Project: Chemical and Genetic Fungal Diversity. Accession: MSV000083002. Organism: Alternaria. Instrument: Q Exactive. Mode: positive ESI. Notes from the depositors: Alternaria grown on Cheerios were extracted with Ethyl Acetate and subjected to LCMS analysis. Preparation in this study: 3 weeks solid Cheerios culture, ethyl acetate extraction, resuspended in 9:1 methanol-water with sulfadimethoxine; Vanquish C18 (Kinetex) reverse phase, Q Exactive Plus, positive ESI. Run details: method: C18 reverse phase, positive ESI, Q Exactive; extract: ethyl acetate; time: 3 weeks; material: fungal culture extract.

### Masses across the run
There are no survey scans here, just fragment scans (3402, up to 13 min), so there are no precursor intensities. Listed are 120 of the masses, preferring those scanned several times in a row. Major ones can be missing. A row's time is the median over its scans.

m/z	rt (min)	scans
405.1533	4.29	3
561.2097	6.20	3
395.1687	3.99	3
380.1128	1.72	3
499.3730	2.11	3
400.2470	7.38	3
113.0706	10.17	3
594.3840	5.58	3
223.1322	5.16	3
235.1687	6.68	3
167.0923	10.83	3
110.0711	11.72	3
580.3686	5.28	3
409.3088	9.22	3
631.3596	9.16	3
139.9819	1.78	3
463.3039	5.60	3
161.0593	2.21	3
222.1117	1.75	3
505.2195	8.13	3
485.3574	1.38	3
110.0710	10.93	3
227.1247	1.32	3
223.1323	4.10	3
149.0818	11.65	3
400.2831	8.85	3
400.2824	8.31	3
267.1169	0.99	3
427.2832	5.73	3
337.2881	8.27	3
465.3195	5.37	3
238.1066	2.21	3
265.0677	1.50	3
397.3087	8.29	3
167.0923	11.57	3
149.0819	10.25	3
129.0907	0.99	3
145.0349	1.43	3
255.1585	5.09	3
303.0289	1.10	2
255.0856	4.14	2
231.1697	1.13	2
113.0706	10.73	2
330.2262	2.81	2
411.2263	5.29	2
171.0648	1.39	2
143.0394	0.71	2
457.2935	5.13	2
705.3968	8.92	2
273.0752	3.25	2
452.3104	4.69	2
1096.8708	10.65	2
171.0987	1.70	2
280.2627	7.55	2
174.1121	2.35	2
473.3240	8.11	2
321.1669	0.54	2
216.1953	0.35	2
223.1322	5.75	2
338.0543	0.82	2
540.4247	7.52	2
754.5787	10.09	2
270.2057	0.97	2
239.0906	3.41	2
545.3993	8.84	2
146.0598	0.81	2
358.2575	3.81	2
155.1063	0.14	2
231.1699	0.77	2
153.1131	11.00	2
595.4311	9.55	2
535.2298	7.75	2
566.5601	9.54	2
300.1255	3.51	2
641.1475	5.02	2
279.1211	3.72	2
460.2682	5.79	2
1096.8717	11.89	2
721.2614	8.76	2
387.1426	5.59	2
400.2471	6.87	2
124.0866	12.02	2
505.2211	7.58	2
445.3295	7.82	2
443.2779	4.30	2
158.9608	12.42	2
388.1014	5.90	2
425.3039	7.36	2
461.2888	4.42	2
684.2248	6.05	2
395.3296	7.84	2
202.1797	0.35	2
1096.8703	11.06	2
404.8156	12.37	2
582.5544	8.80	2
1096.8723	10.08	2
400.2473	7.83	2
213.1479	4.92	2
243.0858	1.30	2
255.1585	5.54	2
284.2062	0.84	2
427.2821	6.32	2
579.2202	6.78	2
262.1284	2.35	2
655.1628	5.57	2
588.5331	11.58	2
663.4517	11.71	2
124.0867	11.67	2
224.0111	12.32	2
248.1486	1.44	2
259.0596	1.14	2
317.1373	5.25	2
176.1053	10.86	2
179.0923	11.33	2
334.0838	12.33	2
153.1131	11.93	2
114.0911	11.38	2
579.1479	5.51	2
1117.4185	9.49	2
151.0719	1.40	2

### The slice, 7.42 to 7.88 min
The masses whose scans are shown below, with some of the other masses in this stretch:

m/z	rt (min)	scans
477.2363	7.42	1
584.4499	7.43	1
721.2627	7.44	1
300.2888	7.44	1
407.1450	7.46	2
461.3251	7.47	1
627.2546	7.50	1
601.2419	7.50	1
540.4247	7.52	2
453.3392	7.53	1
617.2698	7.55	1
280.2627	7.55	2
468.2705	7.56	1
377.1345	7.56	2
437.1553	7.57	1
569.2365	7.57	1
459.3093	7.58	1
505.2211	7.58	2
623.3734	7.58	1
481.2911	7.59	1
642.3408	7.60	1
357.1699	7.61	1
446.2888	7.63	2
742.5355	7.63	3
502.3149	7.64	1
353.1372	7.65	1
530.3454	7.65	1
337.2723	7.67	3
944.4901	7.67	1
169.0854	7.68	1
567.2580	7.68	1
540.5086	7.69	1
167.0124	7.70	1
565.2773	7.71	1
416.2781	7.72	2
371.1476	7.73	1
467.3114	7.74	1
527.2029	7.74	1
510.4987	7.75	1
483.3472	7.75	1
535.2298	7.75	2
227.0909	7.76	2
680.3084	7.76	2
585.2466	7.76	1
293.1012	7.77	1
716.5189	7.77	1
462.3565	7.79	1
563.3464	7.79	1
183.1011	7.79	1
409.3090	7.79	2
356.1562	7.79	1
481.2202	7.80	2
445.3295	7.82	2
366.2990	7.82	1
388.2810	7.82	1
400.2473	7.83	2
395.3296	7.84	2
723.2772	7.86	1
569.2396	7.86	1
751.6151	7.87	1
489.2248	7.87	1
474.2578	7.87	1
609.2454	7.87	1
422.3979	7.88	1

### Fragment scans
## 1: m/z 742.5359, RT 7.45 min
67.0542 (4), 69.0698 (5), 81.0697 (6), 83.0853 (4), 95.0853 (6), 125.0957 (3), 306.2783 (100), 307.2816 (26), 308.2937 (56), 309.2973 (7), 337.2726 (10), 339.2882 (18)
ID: [M+H]+ of C41H76NO8P; a weak lead is LNAPE 18:1/N-18:2, CCCCCC=CCC=CCCCCCCCC(=O)NCCOP(=O)(O)OCC(O)COC(=O)CCCCCCCC=CCCCCCCCC or something close to it. Confidence 0.56. Likely class: Glycerophospholipids.
Peaks:
339.2882 = C21H39O3+
337.2726 = C21H37O3+
308.2937 = C20H38NO+
306.2783 = C20H36NO+
95.0853 = C7H11+
83.0853 = C6H11+
81.0697 = C6H9+
69.0698 = C5H9+

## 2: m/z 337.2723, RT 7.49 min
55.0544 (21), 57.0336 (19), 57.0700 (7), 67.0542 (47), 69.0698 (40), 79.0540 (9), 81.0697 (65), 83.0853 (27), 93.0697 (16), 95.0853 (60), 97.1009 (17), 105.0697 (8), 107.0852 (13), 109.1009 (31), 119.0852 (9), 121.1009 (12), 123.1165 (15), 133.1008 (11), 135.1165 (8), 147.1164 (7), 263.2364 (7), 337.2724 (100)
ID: The ion is C21H37O3+. Confidence 1.00.
Peaks:
337.2724 = precursor
263.2364 = C18H31O+
147.1164 = C11H15+
135.1165 = C10H15+
133.1008 = C10H13+
123.1165 = C9H15+
121.1009 = C9H13+
119.0852 = C9H11+
109.1009 = C8H13+
107.0852 = C8H11+
105.0697 = C8H9+
97.1009 = C7H13+
95.0853 = C7H11+
93.0697 = C7H9+
83.0853 = C6H11+
81.0697 = C6H9+
79.0540 = C6H7+
69.0698 = C5H9+
67.0542 = C5H7+
57.0700 = C4H9+
57.0336 = C3H5O+
55.0544 = C4H7+

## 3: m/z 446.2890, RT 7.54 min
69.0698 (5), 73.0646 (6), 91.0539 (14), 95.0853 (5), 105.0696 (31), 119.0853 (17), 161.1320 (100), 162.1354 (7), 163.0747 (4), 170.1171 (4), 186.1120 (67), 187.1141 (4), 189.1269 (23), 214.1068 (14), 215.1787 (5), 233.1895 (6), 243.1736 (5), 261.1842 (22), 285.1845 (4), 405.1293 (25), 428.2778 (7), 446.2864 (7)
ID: The ion is C26H40NO5+. Confidence 0.99.
Peaks:
446.2864 = precursor
428.2778 = C26H38NO4+
261.1842 = C17H25O2+
243.1736 = C17H23O+
233.1895 = C16H25O+
215.1787 = C16H23+
214.1068 = C10H16NO4+
189.1269 = C13H17O+
186.1120 = C9H16NO3+
170.1171 = C9H16NO2+
163.0747 = C10H11O2+
161.1320 = C12H17+
119.0853 = C9H11+
105.0696 = C8H9+
95.0853 = C7H11+
91.0539 = C7H7+
73.0646 = C4H9O+
69.0698 = C5H9+

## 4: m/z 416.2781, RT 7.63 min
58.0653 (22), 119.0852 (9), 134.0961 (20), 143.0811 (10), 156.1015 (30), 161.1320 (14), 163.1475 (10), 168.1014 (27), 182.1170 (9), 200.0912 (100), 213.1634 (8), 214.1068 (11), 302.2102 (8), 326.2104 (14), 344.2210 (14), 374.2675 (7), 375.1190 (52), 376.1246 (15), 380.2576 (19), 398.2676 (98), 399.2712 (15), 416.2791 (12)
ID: Likely formula C25H37NO4 ([M+H]+, ion C25H38NO4+). Confidence 0.97.
Peaks:
416.2791 = precursor
398.2676 = C25H36NO3+
380.2576 = C25H34NO2+
374.2675 = C23H36NO3+
344.2210 = C21H30NO3+
326.2104 = C21H28NO2+
302.2102 = C19H28NO2+
214.1068 = C10H16NO4+
213.1634 = C16H21+
200.0912 = C9H14NO4+
182.1170 = C10H16NO2+
168.1014 = C9H14NO2+
163.1475 = C12H19+
161.1320 = C12H17+
156.1015 = C8H14NO2+
134.0961 = C9H12N+
119.0852 = C9H11+
58.0653 = C3H8N+
Structure candidates for C25H37NO4 [M+H]+, most likely first:
0.30 CC1CC(C)C2C(C=CC(C3(C)OC3C)C2C(=O)C2=C(O)C(C(C)C)N(C)C2=O)C1
0.70 something else

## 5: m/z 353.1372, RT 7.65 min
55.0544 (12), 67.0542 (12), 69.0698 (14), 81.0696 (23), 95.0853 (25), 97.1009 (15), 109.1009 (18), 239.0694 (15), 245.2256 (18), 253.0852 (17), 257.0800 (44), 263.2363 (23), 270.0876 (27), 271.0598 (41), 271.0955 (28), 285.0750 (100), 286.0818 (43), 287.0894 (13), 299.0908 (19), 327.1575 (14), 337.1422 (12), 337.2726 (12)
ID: Ion formula probably C21H21O5+. Confidence 0.84.
Peaks:
299.0908 = C17H15O5+
286.0818 = C16H14O5+•
285.0750 = C16H13O5+
271.0955 = C16H15O4+
271.0598 = C15H11O5+
270.0876 = C16H14O4+•
257.0800 = C15H13O4+
253.0852 = C16H13O3+
239.0694 = C15H11O3+
109.1009 = C8H13+
97.1009 = C7H13+
95.0853 = C7H11+
81.0696 = C6H9+
69.0698 = C5H9+
67.0542 = C5H7+
55.0544 = C4H7+

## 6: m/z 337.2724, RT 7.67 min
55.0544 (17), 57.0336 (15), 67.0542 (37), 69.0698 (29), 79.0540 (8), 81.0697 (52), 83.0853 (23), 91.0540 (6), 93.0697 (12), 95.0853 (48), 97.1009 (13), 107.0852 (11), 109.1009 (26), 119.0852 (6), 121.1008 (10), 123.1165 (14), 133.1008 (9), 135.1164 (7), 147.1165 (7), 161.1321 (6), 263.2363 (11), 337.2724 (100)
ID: The ion is C21H37O3+. Confidence 1.00.
Peaks:
337.2724 = precursor
263.2363 = C18H31O+
161.1321 = C12H17+
147.1165 = C11H15+
135.1164 = C10H15+
133.1008 = C10H13+
123.1165 = C9H15+
121.1008 = C9H13+
119.0852 = C9H11+
109.1009 = C8H13+
107.0852 = C8H11+
97.1009 = C7H13+
95.0853 = C7H11+
93.0697 = C7H9+
91.0540 = C7H7+
83.0853 = C6H11+
81.0697 = C6H9+
79.0540 = C6H7+
69.0698 = C5H9+
67.0542 = C5H7+
57.0336 = C3H5O+
55.0544 = C4H7+

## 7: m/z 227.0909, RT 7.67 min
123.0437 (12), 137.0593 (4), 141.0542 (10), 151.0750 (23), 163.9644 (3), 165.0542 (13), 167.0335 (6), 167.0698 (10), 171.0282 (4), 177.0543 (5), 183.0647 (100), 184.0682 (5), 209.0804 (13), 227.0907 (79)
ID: Likely formula C11H14O5 ([M+H]+, ion C11H15O5+). Confidence 0.99.
Peaks:
227.0907 = precursor
209.0804 = C11H13O4+
183.0647 = C9H11O4+
177.0543 = C10H9O3+
167.0698 = C9H11O3+
167.0335 = C8H7O4+
165.0542 = C9H9O3+
151.0750 = C9H11O2+
141.0542 = C7H9O3+
137.0593 = C8H9O2+
123.0437 = C7H7O2+
Structure candidates for C11H14O5 [M+H]+, most likely first:
0.21 pyrenocine B, COc1cc(=O)oc(C)c1C(=O)CC(C)O
0.09 Isochlamydosporol, COc1cc(=O)oc2c1C(O)OC(C)C2C
0.70 something else

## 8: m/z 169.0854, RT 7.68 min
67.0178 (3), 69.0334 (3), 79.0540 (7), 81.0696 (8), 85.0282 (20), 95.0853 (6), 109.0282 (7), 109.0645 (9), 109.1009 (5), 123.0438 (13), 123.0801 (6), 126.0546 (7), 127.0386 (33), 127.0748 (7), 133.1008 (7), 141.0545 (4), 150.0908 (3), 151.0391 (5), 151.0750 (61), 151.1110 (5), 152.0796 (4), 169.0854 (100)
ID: Likely formula C9H12O3 ([M+H]+, ion C9H13O3+). Confidence 0.96.
Peaks:
169.0854 = precursor
151.0750 = C9H11O2+
141.0545 = C7H9O3+
127.0748 = C7H11O2+
127.0386 = C6H7O3+
123.0801 = C8H11O+
123.0438 = C7H7O2+
109.0645 = C7H9O+
109.0282 = C6H5O2+
95.0853 = C7H11+
85.0282 = C4H5O2+
81.0696 = C6H9+
79.0540 = C6H7+
69.0334 = C4H5O+
67.0178 = C4H3O+
Structure candidates for C9H12O3 [M+H]+, most likely first:
0.21 5-acetyl-2,6-dimethyl-2,3-dihydropyran-4-one, CC(=O)C1=C(C)OC(C)CC1=O
0.12 2-acetyl-3-hydroxy-5-methylcyclohex-2-en-1-one, CC(=O)C1=C(O)CC(C)CC1=O
0.67 something else

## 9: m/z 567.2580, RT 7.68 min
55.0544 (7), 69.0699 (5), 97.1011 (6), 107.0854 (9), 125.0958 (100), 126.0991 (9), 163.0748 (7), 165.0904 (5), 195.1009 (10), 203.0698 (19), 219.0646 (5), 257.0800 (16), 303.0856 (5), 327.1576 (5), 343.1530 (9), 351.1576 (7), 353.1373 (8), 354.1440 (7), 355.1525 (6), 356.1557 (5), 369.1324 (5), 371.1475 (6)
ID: Ion formula probably C32H39O9+. Confidence 0.63.
Peaks:
371.1475 = C21H23O6+
369.1324 = C21H21O6+
355.1525 = C21H23O5+
353.1373 = C21H21O5+
351.1576 = C22H23O4+
343.1530 = C20H23O5+
327.1576 = C20H23O4+
303.0856 = C16H15O6+
257.0800 = C15H13O4+
219.0646 = C12H11O4+
203.0698 = C12H11O3+
195.1009 = C11H15O3+
165.0904 = C10H13O2+
163.0748 = C10H11O2+
125.0958 = C8H13O+
107.0854 = C8H11+
97.1011 = C7H13+
69.0699 = C5H9+
55.0544 = C4H7+

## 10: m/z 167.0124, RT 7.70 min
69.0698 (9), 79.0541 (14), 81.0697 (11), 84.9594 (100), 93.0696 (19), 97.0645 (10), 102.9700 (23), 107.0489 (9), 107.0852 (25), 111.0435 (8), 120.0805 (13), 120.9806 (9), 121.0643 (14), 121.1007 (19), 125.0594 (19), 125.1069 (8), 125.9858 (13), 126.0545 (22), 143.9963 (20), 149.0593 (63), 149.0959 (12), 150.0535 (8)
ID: No confident formula. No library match.

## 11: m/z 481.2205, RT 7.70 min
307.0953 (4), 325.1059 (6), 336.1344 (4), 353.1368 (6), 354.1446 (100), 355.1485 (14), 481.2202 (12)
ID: Ion formula probably C28H33O7+. A better scan would help confirm this. Confidence 0.78.
Peaks:
481.2202 = precursor
354.1446 = C21H22O5+•
353.1368 = C21H21O5+
325.1059 = C19H17O5+
Structure candidates for C28H32O7 [M+H]+, most likely first:
0.06 CC=CC=CC(=O)C12C(=O)C(C)=C(O)C(C)(O)C1C1C(=C(O)C=CC=CC)C(=O)C2(C)C(=O)C1C (in silico)
0.05 CC=CC=CC(=O)C12C(=O)C(C)=CC(C)(O)C1C1C(=C(O)C=CC=CC)C(=O)C2(C)C(=O)C1(C)O
0.89 something else

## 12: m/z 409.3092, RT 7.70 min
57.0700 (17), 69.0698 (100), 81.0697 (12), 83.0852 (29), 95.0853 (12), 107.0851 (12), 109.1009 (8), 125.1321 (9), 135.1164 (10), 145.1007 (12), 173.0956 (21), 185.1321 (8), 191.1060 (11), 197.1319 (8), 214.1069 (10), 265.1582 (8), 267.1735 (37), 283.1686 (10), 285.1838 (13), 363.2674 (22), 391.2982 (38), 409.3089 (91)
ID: Ion formula probably C28H41O2+. Confidence 0.81.
Peaks:
409.3089 = precursor
391.2982 = C28H39O+
363.2674 = C26H35O+
285.1838 = C19H25O2+
283.1686 = C19H23O2+
267.1735 = C19H23O+
265.1582 = C19H21O+
197.1319 = C15H17+
191.1060 = C12H15O2+
185.1321 = C14H17+
173.0956 = C12H13O+
145.1007 = C11H13+
135.1164 = C10H15+
125.1321 = C9H17+
109.1009 = C8H13+
107.0851 = C8H11+
95.0853 = C7H11+
83.0852 = C6H11+
81.0697 = C6H9+
69.0698 = C5H9+
57.0700 = C4H9+

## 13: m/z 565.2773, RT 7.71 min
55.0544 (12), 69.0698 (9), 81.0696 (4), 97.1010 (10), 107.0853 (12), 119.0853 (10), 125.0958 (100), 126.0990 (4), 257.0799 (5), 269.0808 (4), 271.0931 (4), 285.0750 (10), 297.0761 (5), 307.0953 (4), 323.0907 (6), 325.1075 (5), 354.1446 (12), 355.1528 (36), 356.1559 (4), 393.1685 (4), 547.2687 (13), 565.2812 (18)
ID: Ion formula probably C33H41O8+. Confidence 0.84.
Peaks:
565.2812 = precursor
547.2687 = C33H39O7+
393.1685 = C24H25O5+
355.1528 = C21H23O5+
354.1446 = C21H22O5+•
325.1075 = C19H17O5+
323.0907 = C19H15O5+
307.0953 = C19H15O4+
297.0761 = C17H13O5+
285.0750 = C16H13O5+
269.0808 = C16H13O4+
257.0799 = C15H13O4+
125.0958 = C8H13O+
119.0853 = C9H11+
107.0853 = C8H11+
97.1010 = C7H13+
81.0696 = C6H9+
69.0698 = C5H9+
55.0544 = C4H7+

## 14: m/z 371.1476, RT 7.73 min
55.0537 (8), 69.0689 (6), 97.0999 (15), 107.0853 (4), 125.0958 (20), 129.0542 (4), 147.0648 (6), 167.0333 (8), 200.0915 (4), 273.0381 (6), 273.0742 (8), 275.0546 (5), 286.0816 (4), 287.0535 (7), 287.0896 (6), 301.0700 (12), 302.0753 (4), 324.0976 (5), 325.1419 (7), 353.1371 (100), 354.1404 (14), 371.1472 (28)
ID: The ion is C21H23O6+. Confidence 0.99.
Peaks:
371.1472 = precursor
353.1371 = C21H21O5+
325.1419 = C20H21O4+
301.0700 = C16H13O6+
287.0896 = C16H15O5+
287.0535 = C15H11O6+
275.0546 = C14H11O6+
273.0742 = C15H13O5+
273.0381 = C14H9O6+
167.0333 = C8H7O4+
147.0648 = C6H11O4+
129.0542 = C6H9O3+
125.0958 = C8H13O+
107.0853 = C8H11+
69.0689 = C5H9+
55.0537 = C4H7+

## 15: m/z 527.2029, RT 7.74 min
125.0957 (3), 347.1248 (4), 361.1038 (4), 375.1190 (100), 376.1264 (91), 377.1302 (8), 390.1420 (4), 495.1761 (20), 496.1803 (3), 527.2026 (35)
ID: Ion formula probably C30H32NaO7+. Confidence 0.51.
Peaks:
527.2026 = precursor
495.1761 = C29H28NaO6+
376.1264 = C21H21NaO5+•
375.1190 = C21H20NaO5+
347.1248 = C20H20NaO4+

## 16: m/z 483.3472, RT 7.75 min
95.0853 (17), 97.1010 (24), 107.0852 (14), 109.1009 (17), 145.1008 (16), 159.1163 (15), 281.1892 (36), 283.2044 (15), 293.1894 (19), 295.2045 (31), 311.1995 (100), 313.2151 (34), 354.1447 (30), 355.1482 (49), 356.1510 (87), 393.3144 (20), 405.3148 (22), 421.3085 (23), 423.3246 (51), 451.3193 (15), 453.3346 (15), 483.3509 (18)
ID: The ion is C31H47O4+. Confidence 0.95.
Peaks:
483.3509 = precursor
453.3346 = C30H45O3+
451.3193 = C30H43O3+
423.3246 = C29H43O2+
421.3085 = C29H41O2+
405.3148 = C29H41O+
393.3144 = C28H41O+
313.2151 = C21H29O2+
311.1995 = C21H27O2+
295.2045 = C21H27O+
293.1894 = C21H25O+
283.2044 = C20H27O+
281.1892 = C20H25O+
159.1163 = C12H15+
145.1008 = C11H13+
109.1009 = C8H13+
107.0852 = C8H11+
97.1010 = C7H13+
95.0853 = C7H11+

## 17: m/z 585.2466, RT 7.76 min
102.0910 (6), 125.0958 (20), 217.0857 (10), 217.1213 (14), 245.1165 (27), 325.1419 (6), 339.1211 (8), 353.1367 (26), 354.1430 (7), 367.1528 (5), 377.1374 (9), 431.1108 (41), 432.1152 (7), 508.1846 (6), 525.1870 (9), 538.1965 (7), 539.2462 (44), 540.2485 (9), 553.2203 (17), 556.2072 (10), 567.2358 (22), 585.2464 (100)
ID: Ion formula probably C35H37O8+. Confidence 0.58.
Peaks:
585.2464 = precursor
567.2358 = C35H35O7+
556.2072 = C33H32O8+•
553.2203 = C34H33O7+
538.1965 = C33H30O7+•
431.1108 = C25H19O7+
377.1374 = C23H21O5+
367.1528 = C22H23O5+
353.1367 = C21H21O5+
339.1211 = C20H19O5+
325.1419 = C20H21O4+
245.1165 = C15H17O3+
217.1213 = C14H17O2+
217.0857 = C13H13O3+
125.0958 = C8H13O+

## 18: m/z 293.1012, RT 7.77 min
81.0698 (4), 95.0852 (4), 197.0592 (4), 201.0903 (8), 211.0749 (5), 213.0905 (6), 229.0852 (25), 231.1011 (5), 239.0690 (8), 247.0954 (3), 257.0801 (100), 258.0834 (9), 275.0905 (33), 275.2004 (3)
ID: Formula C15H16O6, ion [M+H]+. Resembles Altenuene (COc1cc(O)c2c(c1)C1=CC(O)C(O)CC1(C)OC2=O) but not peak for peak; possibly an isomer. (Organoheterocyclic compounds > Benzopyrans).
Peaks:
275.0905 = C15H15O5+
257.0801 = C15H13O4+
239.0690 = C15H11O3+
231.1011 = C14H15O3+
229.0852 = C14H13O3+
213.0905 = C14H13O2+
211.0749 = C14H11O2+
201.0903 = C13H13O2+
197.0592 = C13H9O2+

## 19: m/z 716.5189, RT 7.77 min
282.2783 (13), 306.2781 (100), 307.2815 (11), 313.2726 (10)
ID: The ion is C39H75NO8P+. Confidence 0.96. Likely class: Glycerophospholipids.
Peaks:
313.2726 = C19H37O3+
306.2781 = C20H36NO+
282.2783 = C18H36NO+

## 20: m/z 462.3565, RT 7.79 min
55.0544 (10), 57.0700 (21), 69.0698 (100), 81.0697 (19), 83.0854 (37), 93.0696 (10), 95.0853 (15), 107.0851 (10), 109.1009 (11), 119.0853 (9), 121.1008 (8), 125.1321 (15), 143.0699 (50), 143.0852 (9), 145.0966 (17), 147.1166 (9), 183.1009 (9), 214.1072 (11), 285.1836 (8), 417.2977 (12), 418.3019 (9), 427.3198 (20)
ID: Likely formula C28H44O4 ([M+NH4]+, ion C28H48NO4+). Confidence 0.99.
Peaks:
427.3198 = C28H43O3+
417.2977 = C26H41O4+
214.1072 = C10H16NO4+
183.1009 = C10H15O3+
147.1166 = C11H15+
143.0852 = C11H11+
143.0699 = C7H11O3+
125.1321 = C9H17+
121.1008 = C9H13+
119.0853 = C9H11+
109.1009 = C8H13+
107.0851 = C8H11+
95.0853 = C7H11+
93.0696 = C7H9+
83.0854 = C6H11+
81.0697 = C6H9+
69.0698 = C5H9+
57.0700 = C4H9+
55.0544 = C4H7+
Structure candidates for C28H44O4 [M+NH4]+, most likely first:
0.26 3beta,5alpha,9alpha-trihydroxyergosta-7,22-dien-6-one, CC(C)C(C)C=CC(C)C1CCC2C3=CC(=O)C4(O)CC(O)CCC4(C)C3(O)CCC21C
0.06 CC(C)C(C)C=CC(C)C1CCC2C3=CC(O)C45CC(O)CCC4(C)C3(CCC21C)OO5
0.68 something else

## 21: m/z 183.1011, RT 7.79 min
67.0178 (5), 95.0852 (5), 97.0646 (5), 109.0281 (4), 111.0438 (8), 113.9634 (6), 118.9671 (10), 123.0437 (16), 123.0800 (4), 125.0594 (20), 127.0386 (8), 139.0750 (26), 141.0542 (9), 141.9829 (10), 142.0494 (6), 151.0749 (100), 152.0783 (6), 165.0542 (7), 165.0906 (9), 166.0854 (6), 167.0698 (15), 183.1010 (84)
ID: Likely formula C10H14O3 ([M+H]+, ion C10H15O3+). Confidence 0.97.
Peaks:
183.1010 = precursor
167.0698 = C9H11O3+
165.0906 = C10H13O2+
151.0749 = C9H11O2+
141.0542 = C7H9O3+
139.0750 = C8H11O2+
127.0386 = C6H7O3+
125.0594 = C7H9O2+
123.0437 = C7H7O2+
111.0438 = C6H7O2+
109.0281 = C6H5O2+
97.0646 = C6H9O+
95.0852 = C7H11+
67.0178 = C4H3O+

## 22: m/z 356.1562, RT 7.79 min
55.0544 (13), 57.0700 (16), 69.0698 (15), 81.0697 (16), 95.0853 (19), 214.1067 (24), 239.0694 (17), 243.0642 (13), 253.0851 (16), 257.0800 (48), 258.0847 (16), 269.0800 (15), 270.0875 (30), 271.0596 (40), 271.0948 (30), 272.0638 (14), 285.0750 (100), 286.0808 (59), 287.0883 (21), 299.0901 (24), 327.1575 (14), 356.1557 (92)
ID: Fragments with one fitting formula: 95.0853 C7H11+, 81.0697 C6H9+, 69.0698 C5H9+, 57.0700 C4H9+, 55.0544 C4H7+. No confident formula. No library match.

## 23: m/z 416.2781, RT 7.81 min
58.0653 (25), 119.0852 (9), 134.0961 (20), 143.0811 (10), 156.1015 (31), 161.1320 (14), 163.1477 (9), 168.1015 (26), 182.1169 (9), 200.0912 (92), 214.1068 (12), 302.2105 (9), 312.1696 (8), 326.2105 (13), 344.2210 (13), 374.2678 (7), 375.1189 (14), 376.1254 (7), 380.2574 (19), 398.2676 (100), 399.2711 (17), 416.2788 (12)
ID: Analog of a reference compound (CCC(C)c1c(O)c(C(=O)C2C3C(C)CC(C)CC3C=CC2C2(C)OC2C)c(O)n1C); mass difference -14.0157, -CH2. Likely C25H37NO4, observed as [M+H]+. Probably one CH2 fewer (demethylated form or lower homolog); the site is not known. The scaffold is a hypothesis.
Peaks:
416.2788 = precursor
398.2676 = C25H36NO3+
380.2574 = C25H34NO2+
374.2678 = C23H36NO3+
344.2210 = C21H30NO3+
326.2105 = C21H28NO2+
302.2105 = C19H28NO2+
214.1068 = C10H16NO4+
200.0912 = C9H14NO4+
182.1169 = C10H16NO2+
168.1015 = C9H14NO2+
163.1477 = C12H19+
161.1320 = C12H17+
156.1015 = C8H14NO2+
119.0852 = C9H11+

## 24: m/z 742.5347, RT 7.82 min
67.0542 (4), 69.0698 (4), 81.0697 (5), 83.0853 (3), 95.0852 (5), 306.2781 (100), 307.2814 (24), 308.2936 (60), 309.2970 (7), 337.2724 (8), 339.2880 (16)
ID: [M+H]+ of C41H76NO8P; a weak lead is LNAPE 18:1/N-18:2, CCCCCC=CCC=CCCCCCCCC(=O)NCCOP(=O)(O)OCC(O)COC(=O)CCCCCCCC=CCCCCCCCC or something close to it. Confidence 0.56. Likely class: Glycerophospholipids.
Peaks:
339.2880 = C21H39O3+
337.2724 = C21H37O3+
308.2936 = C20H38NO+
306.2781 = C20H36NO+
95.0852 = C7H11+
81.0697 = C6H9+
69.0698 = C5H9+

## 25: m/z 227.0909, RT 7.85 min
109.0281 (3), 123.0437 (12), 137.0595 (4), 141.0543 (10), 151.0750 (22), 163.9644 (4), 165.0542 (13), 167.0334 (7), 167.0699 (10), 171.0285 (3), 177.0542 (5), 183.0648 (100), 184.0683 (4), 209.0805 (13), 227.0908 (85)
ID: Likely formula C11H14O5 ([M+H]+, ion C11H15O5+). Confidence 0.99.
Peaks:
227.0908 = precursor
209.0805 = C11H13O4+
183.0648 = C9H11O4+
177.0542 = C10H9O3+
167.0699 = C9H11O3+
167.0334 = C8H7O4+
165.0542 = C9H9O3+
151.0750 = C9H11O2+
141.0543 = C7H9O3+
137.0595 = C8H9O2+
123.0437 = C7H7O2+
Structure candidates for C11H14O5 [M+H]+, most likely first:
0.21 pyrenocine B, COc1cc(=O)oc(C)c1C(=O)CC(C)O
0.09 Isochlamydosporol, COc1cc(=O)oc2c1C(O)OC(C)C2C
0.70 something else

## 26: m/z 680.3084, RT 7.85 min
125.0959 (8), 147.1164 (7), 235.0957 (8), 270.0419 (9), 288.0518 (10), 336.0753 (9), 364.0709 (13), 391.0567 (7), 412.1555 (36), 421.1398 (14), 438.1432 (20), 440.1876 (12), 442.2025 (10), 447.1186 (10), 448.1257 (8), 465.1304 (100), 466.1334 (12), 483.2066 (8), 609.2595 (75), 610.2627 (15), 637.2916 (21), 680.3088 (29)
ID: Fragments with one fitting formula: 147.1164 C11H15+, 125.0959 C8H13O+. No confident formula. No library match.

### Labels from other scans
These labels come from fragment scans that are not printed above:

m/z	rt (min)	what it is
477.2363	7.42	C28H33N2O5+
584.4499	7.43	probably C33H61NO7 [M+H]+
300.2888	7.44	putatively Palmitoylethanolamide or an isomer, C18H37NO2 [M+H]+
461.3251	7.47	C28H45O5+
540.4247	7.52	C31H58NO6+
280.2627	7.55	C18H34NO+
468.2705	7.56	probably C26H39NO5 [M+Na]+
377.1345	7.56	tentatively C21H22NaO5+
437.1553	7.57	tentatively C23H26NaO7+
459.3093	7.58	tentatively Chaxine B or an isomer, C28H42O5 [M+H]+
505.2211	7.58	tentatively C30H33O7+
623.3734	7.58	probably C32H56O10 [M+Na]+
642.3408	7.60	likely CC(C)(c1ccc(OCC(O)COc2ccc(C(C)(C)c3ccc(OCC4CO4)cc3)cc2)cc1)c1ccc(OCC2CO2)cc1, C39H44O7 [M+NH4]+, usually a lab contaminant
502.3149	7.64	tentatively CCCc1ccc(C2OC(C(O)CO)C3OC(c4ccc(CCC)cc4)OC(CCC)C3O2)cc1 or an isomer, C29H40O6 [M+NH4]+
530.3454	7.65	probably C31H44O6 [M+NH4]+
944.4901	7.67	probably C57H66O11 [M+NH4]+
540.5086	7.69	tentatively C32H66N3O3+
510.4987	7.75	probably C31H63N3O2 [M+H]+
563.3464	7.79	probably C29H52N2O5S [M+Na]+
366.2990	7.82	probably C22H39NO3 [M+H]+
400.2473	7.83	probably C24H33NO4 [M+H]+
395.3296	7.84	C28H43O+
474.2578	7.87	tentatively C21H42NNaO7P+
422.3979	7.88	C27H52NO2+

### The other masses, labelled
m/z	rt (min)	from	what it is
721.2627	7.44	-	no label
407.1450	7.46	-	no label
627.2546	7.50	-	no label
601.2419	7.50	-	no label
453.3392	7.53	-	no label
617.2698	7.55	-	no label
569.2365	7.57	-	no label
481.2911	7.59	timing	probably [M+Na]+ of the molecule that gives 459.3093 (tentatively Chaxine B or an isomer)
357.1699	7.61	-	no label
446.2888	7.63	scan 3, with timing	probably [M+H]+ of the molecule that gives 468.2705 (C26H39NO5)
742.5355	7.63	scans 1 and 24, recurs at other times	tentatively LNAPE 18:1/N-18:2 or an isomer, C41H76NO8P [M+H]+ (perhaps background, or a peak's tail)
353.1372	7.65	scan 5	tentatively C21H21O5+
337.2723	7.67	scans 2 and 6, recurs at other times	C21H37O3+ (perhaps background, or a peak's tail)
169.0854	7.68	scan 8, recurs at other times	probably C9H12O3 [M+H]+ (perhaps background, or a peak's tail)
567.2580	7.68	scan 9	tentatively C32H39O9+
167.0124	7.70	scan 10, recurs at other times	no label (perhaps background, or a peak's tail)
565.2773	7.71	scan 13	tentatively C33H41O8+
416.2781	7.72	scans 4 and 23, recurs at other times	probably C25H37NO4 [M+H]+ (perhaps background, or a peak's tail)
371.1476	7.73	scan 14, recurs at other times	C21H23O6+ (perhaps background, or a peak's tail)
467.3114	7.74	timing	probably [M+Na]+ of the molecule that gives 462.3565 (C28H44O4)
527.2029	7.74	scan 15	tentatively C30H32NaO7+
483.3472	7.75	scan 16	C31H47O4+
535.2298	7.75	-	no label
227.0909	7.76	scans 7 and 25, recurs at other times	probably C11H14O5 [M+H]+ (perhaps background, or a peak's tail)
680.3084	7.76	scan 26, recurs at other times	no label (perhaps background, or a peak's tail)
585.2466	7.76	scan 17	tentatively C35H37O8+
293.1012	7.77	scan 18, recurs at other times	tentatively Altenuene or an isomer, C15H16O6 [M+H]+ (perhaps background, or a peak's tail)
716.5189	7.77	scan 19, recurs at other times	C39H75NO8P+ (perhaps background, or a peak's tail)
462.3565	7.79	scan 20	probably C28H44O4 [M+NH4]+
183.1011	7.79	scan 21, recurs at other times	probably C10H14O3 [M+H]+ (perhaps background, or a peak's tail)
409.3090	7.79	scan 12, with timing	probably [M+H-2H2O]+ of the molecule that gives 462.3565 (C28H44O4)
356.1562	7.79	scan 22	no label
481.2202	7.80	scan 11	tentatively C28H33O7+
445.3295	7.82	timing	probably [M+H]+ of the molecule that gives 462.3565 (C28H44O4)
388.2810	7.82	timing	probably [M+Na]+ of the molecule that gives 366.2990 (C22H39NO3)
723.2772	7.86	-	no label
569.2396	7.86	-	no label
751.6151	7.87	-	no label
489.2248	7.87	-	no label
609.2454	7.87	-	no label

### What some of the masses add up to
- At 7.56 min, 2 masses probably come from one molecule, C26H39NO5: 468.2705 [M+Na]+ and 446.2888 [M+H]+.
- At 7.58 min, 2 masses probably come from one molecule, tentatively Chaxine B or an isomer (C28H42O5): 459.3093 [M+H]+ and 481.2911 [M+Na]+.
- At 7.79 min, 4 masses probably come from one molecule, C28H44O4: 462.3565 [M+NH4]+, 445.3295 [M+H]+, 467.3114 [M+Na]+ and 409.3090 [M+H-2H2O]+.
- At 7.82 min, 2 masses probably come from one molecule, C22H39NO3: 366.2990 [M+H]+ and 388.2810 [M+Na]+.